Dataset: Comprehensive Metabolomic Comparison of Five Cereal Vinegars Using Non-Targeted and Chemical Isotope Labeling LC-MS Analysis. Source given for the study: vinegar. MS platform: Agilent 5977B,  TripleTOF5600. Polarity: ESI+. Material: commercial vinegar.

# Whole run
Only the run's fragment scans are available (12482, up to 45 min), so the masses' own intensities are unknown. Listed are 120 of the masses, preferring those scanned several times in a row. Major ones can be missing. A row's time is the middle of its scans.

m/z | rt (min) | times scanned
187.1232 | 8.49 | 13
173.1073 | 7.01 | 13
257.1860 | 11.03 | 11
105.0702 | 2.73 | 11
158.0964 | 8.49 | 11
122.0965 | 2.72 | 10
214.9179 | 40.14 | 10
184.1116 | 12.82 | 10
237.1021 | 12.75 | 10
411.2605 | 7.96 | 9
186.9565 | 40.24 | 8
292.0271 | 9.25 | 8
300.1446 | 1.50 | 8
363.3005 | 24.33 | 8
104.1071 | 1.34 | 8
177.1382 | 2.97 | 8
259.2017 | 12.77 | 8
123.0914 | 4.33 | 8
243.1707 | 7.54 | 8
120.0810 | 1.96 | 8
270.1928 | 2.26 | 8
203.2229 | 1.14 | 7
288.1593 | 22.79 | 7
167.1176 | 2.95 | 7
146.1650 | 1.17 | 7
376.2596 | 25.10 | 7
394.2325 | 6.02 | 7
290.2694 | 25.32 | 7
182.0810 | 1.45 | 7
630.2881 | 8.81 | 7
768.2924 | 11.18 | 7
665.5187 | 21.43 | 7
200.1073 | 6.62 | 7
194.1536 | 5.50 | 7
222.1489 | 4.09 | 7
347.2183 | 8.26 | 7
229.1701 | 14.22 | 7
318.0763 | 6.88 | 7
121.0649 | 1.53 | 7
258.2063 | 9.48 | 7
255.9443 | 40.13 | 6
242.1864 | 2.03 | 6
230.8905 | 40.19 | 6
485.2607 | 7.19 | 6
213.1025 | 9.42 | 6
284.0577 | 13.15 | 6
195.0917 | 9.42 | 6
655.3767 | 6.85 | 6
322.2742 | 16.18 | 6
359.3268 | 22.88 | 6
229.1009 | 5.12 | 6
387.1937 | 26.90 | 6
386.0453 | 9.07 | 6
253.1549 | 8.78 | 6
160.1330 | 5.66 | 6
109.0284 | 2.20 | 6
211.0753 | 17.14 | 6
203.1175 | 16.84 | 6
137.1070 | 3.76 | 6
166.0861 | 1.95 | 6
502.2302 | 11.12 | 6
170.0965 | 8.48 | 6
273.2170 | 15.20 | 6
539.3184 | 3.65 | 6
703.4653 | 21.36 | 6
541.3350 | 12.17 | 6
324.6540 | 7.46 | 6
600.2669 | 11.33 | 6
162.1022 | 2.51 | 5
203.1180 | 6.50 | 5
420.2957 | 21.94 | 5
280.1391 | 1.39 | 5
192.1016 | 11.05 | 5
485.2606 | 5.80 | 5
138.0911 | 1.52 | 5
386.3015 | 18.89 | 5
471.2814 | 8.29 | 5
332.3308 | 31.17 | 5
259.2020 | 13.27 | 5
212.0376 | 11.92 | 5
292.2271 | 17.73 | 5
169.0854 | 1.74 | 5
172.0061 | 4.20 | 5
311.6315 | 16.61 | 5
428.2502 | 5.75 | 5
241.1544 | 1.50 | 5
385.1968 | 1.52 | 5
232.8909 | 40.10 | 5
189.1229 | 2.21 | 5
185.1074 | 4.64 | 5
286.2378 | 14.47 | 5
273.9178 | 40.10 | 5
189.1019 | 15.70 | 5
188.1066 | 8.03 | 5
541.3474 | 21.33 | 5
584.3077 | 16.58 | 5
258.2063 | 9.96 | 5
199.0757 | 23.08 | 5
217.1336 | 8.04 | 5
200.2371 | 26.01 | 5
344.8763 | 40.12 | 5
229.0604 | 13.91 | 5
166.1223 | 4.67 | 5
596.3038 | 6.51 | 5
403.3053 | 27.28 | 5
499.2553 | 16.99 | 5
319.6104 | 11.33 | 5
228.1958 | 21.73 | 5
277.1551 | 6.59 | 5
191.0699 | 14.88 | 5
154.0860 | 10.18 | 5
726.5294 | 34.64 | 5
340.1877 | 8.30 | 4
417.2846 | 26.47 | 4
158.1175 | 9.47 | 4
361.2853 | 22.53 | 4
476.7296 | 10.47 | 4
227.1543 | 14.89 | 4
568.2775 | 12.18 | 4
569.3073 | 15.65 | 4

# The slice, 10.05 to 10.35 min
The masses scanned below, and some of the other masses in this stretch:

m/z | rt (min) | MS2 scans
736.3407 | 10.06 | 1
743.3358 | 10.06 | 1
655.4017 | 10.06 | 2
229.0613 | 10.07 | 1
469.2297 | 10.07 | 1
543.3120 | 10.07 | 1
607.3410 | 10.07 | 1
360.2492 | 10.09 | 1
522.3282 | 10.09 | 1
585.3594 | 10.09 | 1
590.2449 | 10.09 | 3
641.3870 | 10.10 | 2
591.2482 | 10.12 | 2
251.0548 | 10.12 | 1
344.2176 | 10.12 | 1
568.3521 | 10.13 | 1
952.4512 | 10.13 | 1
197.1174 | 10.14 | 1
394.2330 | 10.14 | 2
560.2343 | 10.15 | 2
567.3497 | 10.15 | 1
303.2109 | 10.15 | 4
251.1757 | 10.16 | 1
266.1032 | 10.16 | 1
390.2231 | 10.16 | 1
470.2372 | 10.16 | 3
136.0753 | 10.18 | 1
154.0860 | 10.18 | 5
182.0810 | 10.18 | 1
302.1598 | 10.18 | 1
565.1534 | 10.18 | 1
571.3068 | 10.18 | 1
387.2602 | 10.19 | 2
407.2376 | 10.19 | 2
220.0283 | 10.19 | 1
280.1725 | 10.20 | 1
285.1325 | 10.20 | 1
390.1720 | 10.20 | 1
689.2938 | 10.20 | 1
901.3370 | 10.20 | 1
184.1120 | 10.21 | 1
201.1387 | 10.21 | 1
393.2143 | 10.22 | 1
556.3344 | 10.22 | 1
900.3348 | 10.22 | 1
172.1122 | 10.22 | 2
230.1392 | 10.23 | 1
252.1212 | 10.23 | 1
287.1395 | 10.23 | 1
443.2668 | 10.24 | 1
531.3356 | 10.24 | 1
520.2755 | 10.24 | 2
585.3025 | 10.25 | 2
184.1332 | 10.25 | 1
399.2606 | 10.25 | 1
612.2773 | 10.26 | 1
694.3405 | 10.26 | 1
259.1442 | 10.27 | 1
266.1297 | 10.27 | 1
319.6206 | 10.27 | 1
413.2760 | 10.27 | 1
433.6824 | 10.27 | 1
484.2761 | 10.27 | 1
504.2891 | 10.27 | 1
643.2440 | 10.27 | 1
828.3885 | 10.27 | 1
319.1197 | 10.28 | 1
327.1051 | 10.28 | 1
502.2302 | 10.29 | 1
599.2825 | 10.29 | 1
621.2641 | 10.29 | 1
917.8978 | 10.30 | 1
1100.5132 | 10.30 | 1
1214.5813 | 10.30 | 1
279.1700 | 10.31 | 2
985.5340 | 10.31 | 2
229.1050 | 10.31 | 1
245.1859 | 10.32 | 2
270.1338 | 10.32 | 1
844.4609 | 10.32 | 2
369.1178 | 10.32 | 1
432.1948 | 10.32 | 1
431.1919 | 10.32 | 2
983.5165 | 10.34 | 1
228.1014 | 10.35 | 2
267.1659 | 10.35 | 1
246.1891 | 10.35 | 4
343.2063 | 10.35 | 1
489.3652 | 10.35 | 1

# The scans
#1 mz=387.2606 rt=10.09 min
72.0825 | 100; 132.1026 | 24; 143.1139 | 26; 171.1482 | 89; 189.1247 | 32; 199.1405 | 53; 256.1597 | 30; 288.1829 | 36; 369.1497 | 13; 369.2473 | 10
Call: The ion is C18H35N4O5+. A better scan would help confirm this.

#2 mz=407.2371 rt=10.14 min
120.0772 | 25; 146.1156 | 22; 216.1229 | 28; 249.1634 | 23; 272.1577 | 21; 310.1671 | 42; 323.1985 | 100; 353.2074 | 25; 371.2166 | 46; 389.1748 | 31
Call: Mass differences fit 2 H2O to 371.2166, 3 H2O to 353.2074. No confident formula. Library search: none.

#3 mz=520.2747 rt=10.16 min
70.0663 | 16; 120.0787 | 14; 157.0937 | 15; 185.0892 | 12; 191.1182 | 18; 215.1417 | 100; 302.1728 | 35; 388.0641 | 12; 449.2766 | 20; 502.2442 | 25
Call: Tentative composition C25H38N5O7+. A better scan would help confirm this.
Fragment ions: 70.0663 C4H8N+; 191.1182 C11H15N2O+; 215.1417 C13H17N3+•; 302.1728 C13H24N3O5+; 449.2766 C23H37N4O5+ (loss of C2HNO2); 502.2442 C25H34N4O7+•

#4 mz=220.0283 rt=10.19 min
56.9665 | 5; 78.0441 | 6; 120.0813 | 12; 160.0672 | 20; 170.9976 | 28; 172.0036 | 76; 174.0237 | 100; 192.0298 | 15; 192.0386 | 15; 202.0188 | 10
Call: Mass differences fit H2O to 202.0188, CH2O2 to 174.0237. No confident formula. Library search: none.

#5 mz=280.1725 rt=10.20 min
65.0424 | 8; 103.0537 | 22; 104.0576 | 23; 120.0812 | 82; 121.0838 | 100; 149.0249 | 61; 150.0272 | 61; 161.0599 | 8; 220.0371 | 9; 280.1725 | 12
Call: Ion C15H23N2O3+, likely [M+H]+ of C15H22N2O3; structure open. The selected precursor is its M+1 isotope peak.

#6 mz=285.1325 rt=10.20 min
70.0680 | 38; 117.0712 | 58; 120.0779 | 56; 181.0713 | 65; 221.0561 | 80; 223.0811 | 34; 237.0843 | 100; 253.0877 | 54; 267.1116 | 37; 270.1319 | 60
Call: Small ions: 117.0712 C9H9+. No confident formula. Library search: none.

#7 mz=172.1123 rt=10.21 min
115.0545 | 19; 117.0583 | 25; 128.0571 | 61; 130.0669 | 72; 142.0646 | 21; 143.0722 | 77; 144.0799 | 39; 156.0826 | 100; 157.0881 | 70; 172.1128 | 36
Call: Tentative composition C12H14N+. The call may need more than this one scan. Some main peaks are unassigned, so the spectrum may be mixed.

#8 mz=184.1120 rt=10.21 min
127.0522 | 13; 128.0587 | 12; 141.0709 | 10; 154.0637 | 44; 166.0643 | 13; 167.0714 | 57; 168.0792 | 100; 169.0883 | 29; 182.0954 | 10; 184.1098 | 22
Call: Tentative composition C13H14N+. The call may need more than this one scan.

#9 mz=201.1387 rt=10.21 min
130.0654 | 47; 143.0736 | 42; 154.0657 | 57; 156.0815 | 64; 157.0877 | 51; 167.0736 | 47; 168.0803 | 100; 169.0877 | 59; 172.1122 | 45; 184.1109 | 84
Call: Tentative composition C13H17N2+. The call may need more than this one scan.

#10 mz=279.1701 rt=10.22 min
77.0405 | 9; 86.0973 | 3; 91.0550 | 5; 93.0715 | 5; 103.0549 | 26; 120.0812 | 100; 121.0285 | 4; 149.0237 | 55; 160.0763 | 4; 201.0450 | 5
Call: Ion C15H23N2O3+, likely [M+H]+ of C15H22N2O3; structure open.
Fragment ions: 91.0550 C7H7+ (loss of C8H16N2O3); 103.0549 C8H7+ (loss of C7H16N2O3); 120.0812 C8H10N+ (loss of C7H13NO3); 121.0285 C7H5O2+ (loss of C8H18N2O); 149.0237 C8H5O3+ (loss of C7H18N2); 160.0763 C10H10NO+ (loss of C5H13NO2)
Candidates for C15H22N2O3 [M+H]+, with the chance of each: H-Leu-Phe-OH, CC(C)CC(N)C(=O)NC(Cc1ccccc1)C(=O)O: 5%; H-Phe-Leu-OH, CC(C)CC(NC(=O)C(N)Cc1ccccc1)C(=O)O: 5%; other: 90%

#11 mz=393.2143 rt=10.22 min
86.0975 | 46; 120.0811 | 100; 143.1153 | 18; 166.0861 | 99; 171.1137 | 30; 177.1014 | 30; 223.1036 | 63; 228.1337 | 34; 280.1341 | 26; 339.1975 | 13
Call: Small ions: 120.0811 C8H10N+, 86.0975 C5H12N+. No confident formula. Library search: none.

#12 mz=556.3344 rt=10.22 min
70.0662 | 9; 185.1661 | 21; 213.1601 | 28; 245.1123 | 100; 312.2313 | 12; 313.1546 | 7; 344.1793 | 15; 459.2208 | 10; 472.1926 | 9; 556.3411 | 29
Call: Ion C26H46N5O8+, likely [M+H]+ of C26H45N5O8; structure open.
Fragment ions: 70.0662 C4H8N+; 185.1661 C10H21N2O+; 213.1601 C11H21N2O2+; 344.1793 C10H26N5O8+; 556.3411 C26H46N5O8+ precursor
Candidates for C26H45N5O8 [M+H]+, with the chance of each: CC(C)CC(NC(=O)C(N)C(C)C)C(=O)NC(C(=O)NC(CCC(=O)O)C(=O)N1CCCC1C(=O)O)C(C)C (in silico): 11%; CC(C)CC(N)C(=O)NC(C(=O)NC(CC(C)C)C(=O)NC(CC(=O)O)C(=O)N1CCCC1C(=O)O)C(C)C: 3%; other: 86%

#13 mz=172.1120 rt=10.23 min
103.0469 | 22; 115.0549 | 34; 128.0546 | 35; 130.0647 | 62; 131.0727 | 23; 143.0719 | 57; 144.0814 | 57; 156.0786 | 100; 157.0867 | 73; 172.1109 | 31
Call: Tentative composition C12H14N+. The call may need more than this one scan. Some main peaks are unassigned, so the spectrum may be mixed.

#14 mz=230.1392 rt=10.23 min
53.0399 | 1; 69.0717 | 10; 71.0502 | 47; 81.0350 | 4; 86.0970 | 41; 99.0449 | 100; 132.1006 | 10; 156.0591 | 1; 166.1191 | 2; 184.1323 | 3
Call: Level 3: related to the [M+H]+ ion of 2-(3-carboxypropanoylamino)-3-methylpentanoic acid, CCC(C)C(NC(=O)CCC(=O)O)C(=O)O, with +CH2 -O (-1.9793 Da). 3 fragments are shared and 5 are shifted. Likely C11H19NO4, observed as [M+H]+. The scaffold is a hypothesis.
Fragment ions: 71.0502 C4H7O+ (loss of C7H13NO3); 86.0970 C5H12N+ (loss of C6H8O4); 99.0449 C5H7O2+ (loss of C6H13NO2)

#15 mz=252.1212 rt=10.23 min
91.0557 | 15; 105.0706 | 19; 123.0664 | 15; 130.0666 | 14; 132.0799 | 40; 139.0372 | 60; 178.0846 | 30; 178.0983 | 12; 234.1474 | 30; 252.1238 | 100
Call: No confident formula. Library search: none.

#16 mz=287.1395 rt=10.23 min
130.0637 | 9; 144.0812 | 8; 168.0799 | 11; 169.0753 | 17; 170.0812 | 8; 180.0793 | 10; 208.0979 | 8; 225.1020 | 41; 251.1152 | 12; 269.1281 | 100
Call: Ion C16H19N2O3+, likely [M+H]+ of C16H18N2O3; structure open.
Fragment ions: 144.0812 C10H10N+ (loss of C6H9NO3); 169.0753 C11H9N2+ (loss of C5H10O3); 208.0979 C11H14NO3+ (loss of C5H5N); 225.1020 C14H13N2O+ (loss of C2H6O2); 269.1281 C16H17N2O2+ (loss of H2O)

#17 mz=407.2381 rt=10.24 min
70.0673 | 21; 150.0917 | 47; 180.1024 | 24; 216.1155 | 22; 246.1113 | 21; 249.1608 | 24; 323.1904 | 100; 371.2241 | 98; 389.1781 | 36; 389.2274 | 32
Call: Mass differences fit H2O to 389.2274. No confident formula. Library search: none.

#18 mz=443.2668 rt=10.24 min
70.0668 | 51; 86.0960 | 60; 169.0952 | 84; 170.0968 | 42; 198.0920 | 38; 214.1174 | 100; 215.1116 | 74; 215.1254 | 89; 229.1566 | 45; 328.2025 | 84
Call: Small ions: 170.0968 C12H12N+, 86.0960 C5H12N+. No confident formula. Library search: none.

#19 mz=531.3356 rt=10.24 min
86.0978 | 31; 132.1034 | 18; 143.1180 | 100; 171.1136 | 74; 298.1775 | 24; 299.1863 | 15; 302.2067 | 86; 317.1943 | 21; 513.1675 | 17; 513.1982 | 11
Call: Small ions: 132.1034 C6H14NO2+, 86.0978 C5H12N+. No confident formula. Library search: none.

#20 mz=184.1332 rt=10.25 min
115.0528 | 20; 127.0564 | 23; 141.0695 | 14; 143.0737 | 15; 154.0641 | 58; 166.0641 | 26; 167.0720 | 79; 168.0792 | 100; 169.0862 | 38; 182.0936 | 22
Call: No confident formula. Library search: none.

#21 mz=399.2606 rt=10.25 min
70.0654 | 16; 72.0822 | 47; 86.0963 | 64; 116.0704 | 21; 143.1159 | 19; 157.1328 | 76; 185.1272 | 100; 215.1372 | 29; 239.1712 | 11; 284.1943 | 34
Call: Tentative composition C19H35N4O5+. The call may need more than this one scan.

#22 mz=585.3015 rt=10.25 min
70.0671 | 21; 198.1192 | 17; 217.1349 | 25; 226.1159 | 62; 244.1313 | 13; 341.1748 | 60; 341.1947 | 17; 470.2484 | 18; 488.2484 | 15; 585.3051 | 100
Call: No confident formula. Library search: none.

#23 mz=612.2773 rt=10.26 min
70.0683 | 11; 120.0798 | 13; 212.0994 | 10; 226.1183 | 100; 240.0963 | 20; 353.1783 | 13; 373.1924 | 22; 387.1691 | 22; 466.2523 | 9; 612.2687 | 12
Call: Tentative composition C29H38N7O8+.
Fragment ions: 226.1183 C10H16N3O3+; 373.1924 C24H25N2O2+

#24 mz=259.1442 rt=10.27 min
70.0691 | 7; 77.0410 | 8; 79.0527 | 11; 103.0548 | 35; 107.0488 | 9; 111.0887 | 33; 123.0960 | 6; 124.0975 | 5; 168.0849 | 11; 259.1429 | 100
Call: Small ions: 103.0548 C8H7+. No confident formula. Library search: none.

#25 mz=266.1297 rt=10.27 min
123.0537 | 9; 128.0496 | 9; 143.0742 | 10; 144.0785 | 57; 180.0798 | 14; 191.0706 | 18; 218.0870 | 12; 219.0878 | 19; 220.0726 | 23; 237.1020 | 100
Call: Small ions: 128.0496 C9H6N+. No confident formula. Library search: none.

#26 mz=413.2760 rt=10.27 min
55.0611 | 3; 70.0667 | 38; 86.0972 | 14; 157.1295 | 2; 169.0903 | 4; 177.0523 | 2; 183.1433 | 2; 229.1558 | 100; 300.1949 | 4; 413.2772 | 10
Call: Ion C20H37N4O5+, likely [M+H]+ of C20H36N4O5; structure open.
Fragment ions: 86.0972 C5H12N+; 229.1558 C11H21N2O3+ (loss of C9H16N2O2); 413.2772 C20H37N4O5+ precursor

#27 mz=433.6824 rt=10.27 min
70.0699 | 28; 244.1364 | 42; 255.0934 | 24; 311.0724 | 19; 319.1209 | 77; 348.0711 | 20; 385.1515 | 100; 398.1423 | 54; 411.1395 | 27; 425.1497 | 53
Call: No confident formula. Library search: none.

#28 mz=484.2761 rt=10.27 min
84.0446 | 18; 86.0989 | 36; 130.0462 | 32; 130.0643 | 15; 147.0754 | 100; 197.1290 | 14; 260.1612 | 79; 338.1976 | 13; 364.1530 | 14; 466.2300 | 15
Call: Tentative composition C22H38N5O7+.
Fragment ions: 84.0446 C4H6NO+; 197.1290 C10H17N2O2+; 260.1612 C11H22N3O4+; 364.1530 C19H24O7+•

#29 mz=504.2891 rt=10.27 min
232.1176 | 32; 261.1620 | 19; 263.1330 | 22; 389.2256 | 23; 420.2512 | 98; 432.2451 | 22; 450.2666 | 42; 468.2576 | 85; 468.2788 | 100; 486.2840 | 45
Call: No confident formula. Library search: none.

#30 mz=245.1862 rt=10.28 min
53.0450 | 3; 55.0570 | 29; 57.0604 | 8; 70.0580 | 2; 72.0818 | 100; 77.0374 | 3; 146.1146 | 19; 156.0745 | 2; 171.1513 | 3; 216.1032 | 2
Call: Ion C12H25N2O3+, likely [M+H]+ of C12H24N2O3; structure open. A better scan would help confirm this.
Fragment ions: 72.0818 C4H10N+ (loss of C8H15NO3)

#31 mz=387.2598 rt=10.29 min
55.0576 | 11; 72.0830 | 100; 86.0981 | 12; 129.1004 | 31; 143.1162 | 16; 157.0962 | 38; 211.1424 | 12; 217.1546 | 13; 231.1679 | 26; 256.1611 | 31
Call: The ion is C18H35N4O5+. A better scan would help confirm this. Some main peaks are unassigned, so the spectrum may be mixed.

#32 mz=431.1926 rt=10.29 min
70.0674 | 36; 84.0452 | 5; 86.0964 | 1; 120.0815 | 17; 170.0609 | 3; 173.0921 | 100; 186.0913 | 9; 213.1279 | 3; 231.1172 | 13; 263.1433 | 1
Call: Ion C21H27N4O6+, likely [M+H]+ of C21H26N4O6; structure open.
Fragment ions: 84.0452 C4H6NO+; 120.0815 C8H10N+; 173.0921 C7H13N2O3+; 186.0913 C12H12NO+; 231.1172 C18H15+

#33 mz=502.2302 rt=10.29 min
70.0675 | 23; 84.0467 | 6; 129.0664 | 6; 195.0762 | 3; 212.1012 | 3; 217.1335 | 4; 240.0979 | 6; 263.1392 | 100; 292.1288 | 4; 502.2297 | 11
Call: Ion C24H32N5O7+, likely [M+H]+ of C24H31N5O7; structure open. Likely class: Polypeptides.
Fragment ions: 129.0664 C5H9N2O2+; 240.0979 C10H14N3O4+; 263.1392 C14H19N2O3+; 292.1288 C14H18N3O4+; 502.2297 C24H32N5O7+ precursor
Candidates for C24H31N5O7 [M+H]+, with the chance of each: NC(=O)CCC(NC(=O)C1CCC(=O)N1)C(=O)N1CCCC1C(=O)NC(Cc1ccccc1)C(=O)O (in silico): 17%; other: 83%

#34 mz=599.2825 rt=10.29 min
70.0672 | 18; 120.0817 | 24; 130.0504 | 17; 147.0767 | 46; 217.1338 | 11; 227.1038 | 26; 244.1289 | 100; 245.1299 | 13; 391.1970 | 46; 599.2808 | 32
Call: Ion C29H39N6O8+, likely [M+H]+ of C29H38N6O8; structure open.
Fragment ions: 120.0817 C8H10N+; 130.0504 C5H8NO3+; 147.0767 C5H11N2O3+; 217.1338 C13H17N2O+; 244.1289 C10H18N3O4+; 599.2808 C29H39N6O8+ precursor
Candidates for C29H38N6O8 [M+H]+, with the chance of each: NC(=O)CCC(NC(=O)C1CCCN1C(=O)C(Cc1ccccc1)NC(=O)C1CCCN1C(=O)C1CCC(=O)N1)C(=O)O (in silico): 11%; other: 89%

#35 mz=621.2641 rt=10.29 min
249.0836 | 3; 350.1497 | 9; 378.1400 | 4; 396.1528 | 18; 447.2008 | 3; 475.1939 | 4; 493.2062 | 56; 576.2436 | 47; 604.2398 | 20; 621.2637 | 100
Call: Comes out with scan 34, and the two masses fit one molecule, C29H38N6O8, as [M+H]+ there and [M+Na]+ here. The ion is then C29H38N6NaO8+.
Fragment ions: 576.2436 C28H35N5NaO7+ (loss of CH3NO); 604.2398 C29H35N5NaO8+ (loss of NH3); 621.2637 C29H38N6NaO8+ precursor

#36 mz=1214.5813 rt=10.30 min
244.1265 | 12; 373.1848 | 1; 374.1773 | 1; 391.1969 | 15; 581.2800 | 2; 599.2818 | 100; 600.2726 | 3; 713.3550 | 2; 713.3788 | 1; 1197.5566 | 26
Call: Elutes with scan 34, and together they fit one molecule, C29H38N6O8, as [M+H]+ there and [2M+NH4]+ here. That would make the ion C58H80N13O16+.

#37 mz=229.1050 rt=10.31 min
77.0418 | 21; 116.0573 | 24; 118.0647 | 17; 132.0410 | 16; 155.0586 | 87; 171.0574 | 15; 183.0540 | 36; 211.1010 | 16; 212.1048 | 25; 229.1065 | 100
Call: The ion is C14H14NO2+. The selected precursor is its M+1 isotope peak.

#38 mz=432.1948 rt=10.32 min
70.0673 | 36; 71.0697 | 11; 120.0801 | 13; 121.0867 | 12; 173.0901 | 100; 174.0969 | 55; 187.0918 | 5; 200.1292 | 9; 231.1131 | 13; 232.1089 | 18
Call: Tentative composition C21H27N4O6+. The selected precursor is its M+1 isotope peak.

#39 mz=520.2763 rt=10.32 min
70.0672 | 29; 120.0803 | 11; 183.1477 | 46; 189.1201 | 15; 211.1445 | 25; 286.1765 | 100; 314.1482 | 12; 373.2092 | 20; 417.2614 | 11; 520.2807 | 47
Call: Ion C25H38N5O7+, likely [M+H]+ of C25H37N5O7; structure open.
Fragment ions: 120.0803 C8H10N+; 211.1445 C11H19N2O2+; 286.1765 C13H24N3O4+; 373.2092 C16H29N4O6+ (loss of C9H9NO); 520.2807 C25H38N5O7+ precursor

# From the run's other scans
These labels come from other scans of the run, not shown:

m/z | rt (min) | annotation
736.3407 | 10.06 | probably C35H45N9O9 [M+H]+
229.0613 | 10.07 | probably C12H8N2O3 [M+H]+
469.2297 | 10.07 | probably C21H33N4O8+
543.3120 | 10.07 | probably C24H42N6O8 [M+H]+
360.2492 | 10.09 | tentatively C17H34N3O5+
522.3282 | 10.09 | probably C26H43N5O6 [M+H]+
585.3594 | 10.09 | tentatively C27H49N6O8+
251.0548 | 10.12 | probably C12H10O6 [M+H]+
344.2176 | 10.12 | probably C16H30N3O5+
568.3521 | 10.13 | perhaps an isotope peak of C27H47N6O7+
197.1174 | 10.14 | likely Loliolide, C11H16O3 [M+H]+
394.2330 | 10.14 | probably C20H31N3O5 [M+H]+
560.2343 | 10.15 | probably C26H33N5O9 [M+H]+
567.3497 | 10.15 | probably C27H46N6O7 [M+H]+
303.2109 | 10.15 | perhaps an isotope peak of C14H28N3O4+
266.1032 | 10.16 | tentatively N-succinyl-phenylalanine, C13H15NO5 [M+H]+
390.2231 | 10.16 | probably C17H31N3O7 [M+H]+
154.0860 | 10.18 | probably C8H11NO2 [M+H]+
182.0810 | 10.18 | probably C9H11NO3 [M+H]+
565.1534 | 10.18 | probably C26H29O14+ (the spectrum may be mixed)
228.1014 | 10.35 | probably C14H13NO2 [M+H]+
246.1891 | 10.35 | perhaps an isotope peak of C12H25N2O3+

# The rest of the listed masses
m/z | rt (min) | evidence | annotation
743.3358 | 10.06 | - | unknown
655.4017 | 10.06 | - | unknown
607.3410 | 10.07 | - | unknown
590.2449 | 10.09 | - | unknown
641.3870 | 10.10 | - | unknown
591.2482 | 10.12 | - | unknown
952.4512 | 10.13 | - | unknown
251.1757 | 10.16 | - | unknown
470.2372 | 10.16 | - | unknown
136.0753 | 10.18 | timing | probably [M+H-H2O]+ of the molecule that gives 154.0860 (C8H11NO2)
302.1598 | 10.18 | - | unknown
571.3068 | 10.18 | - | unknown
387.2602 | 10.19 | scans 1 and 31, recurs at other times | probably C18H35N4O5+ (perhaps background, or a peak's tail)
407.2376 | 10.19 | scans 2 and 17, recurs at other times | unknown (perhaps background, or a peak's tail)
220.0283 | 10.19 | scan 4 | unknown
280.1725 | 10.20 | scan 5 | perhaps an isotope peak of C15H23N2O3+
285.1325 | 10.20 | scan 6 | unknown
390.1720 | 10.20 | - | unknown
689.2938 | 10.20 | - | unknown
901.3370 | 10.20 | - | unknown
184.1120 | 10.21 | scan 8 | tentatively C13H14N+
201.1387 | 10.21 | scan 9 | tentatively C13H17N2+
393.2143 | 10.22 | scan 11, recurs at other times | unknown (perhaps background, or a peak's tail)
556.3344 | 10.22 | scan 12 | probably C26H45N5O8 [M+H]+
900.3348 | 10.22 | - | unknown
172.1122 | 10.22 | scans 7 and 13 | tentatively C12H14N+ (the spectrum may be mixed)
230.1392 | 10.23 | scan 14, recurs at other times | probably C11H19NO4 [M+H]+ (perhaps background, or a peak's tail)
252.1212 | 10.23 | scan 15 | unknown
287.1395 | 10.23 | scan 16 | probably C16H18N2O3 [M+H]+
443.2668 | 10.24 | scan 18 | unknown
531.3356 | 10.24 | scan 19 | unknown
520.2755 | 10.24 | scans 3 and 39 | probably C25H37N5O7 [M+H]+
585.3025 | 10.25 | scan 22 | unknown
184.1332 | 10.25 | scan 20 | unknown
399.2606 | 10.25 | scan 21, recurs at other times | tentatively C19H35N4O5+ (perhaps background, or a peak's tail)
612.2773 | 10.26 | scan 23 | tentatively C29H38N7O8+
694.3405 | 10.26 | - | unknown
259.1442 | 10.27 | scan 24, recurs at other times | unknown (perhaps background, or a peak's tail)
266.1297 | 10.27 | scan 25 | unknown
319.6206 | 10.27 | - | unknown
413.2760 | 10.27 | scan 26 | probably C20H36N4O5 [M+H]+
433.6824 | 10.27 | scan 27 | unknown
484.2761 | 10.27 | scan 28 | tentatively C22H38N5O7+
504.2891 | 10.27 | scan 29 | unknown
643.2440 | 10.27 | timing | probably [M+2Na-H]+ of the molecule that gives 599.2825 (C29H38N6O8)
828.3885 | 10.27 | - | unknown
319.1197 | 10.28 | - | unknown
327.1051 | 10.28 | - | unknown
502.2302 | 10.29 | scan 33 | probably C24H31N5O7 [M+H]+
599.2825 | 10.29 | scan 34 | probably C29H38N6O8 [M+H]+
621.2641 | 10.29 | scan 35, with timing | probably [M+Na]+ of the molecule that gives 599.2825 (C29H38N6O8)
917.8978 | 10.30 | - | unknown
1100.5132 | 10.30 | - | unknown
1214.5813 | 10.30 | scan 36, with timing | probably [2M+NH4]+ of the molecule that gives 599.2825 (C29H38N6O8)
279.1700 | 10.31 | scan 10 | probably C15H22N2O3 [M+H]+
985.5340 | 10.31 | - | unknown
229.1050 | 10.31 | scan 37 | perhaps an isotope peak of C14H14NO2+
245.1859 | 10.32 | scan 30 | probably C12H24N2O3 [M+H]+
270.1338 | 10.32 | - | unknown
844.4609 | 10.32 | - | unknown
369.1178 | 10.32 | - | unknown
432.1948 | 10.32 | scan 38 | perhaps an isotope peak of C21H27N4O6+
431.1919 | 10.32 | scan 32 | probably C21H26N4O6 [M+H]+
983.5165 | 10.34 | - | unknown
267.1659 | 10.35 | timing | probably [M+Na]+ of the molecule that gives 245.1859 (C12H24N2O3)
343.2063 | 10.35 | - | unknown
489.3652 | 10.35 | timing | probably [2M+H]+ of the molecule that gives 245.1859 (C12H24N2O3)

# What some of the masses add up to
- At 10.18 min, 2 masses probably come from one molecule, C8H11NO2: 154.0860 [M+H]+ and 136.0753 [M+H-H2O]+.
- At 10.29 min, 4 masses probably come from one molecule, C29H38N6O8: 599.2825 [M+H]+, 621.2641 [M+Na]+, 643.2440 [M+2Na-H]+ and 1214.5813 [2M+NH4]+.
- At 10.32 min, 3 masses probably come from one molecule, C12H24N2O3: 245.1859 [M+H]+, 267.1659 [M+Na]+ and 489.3652 [2M+H]+.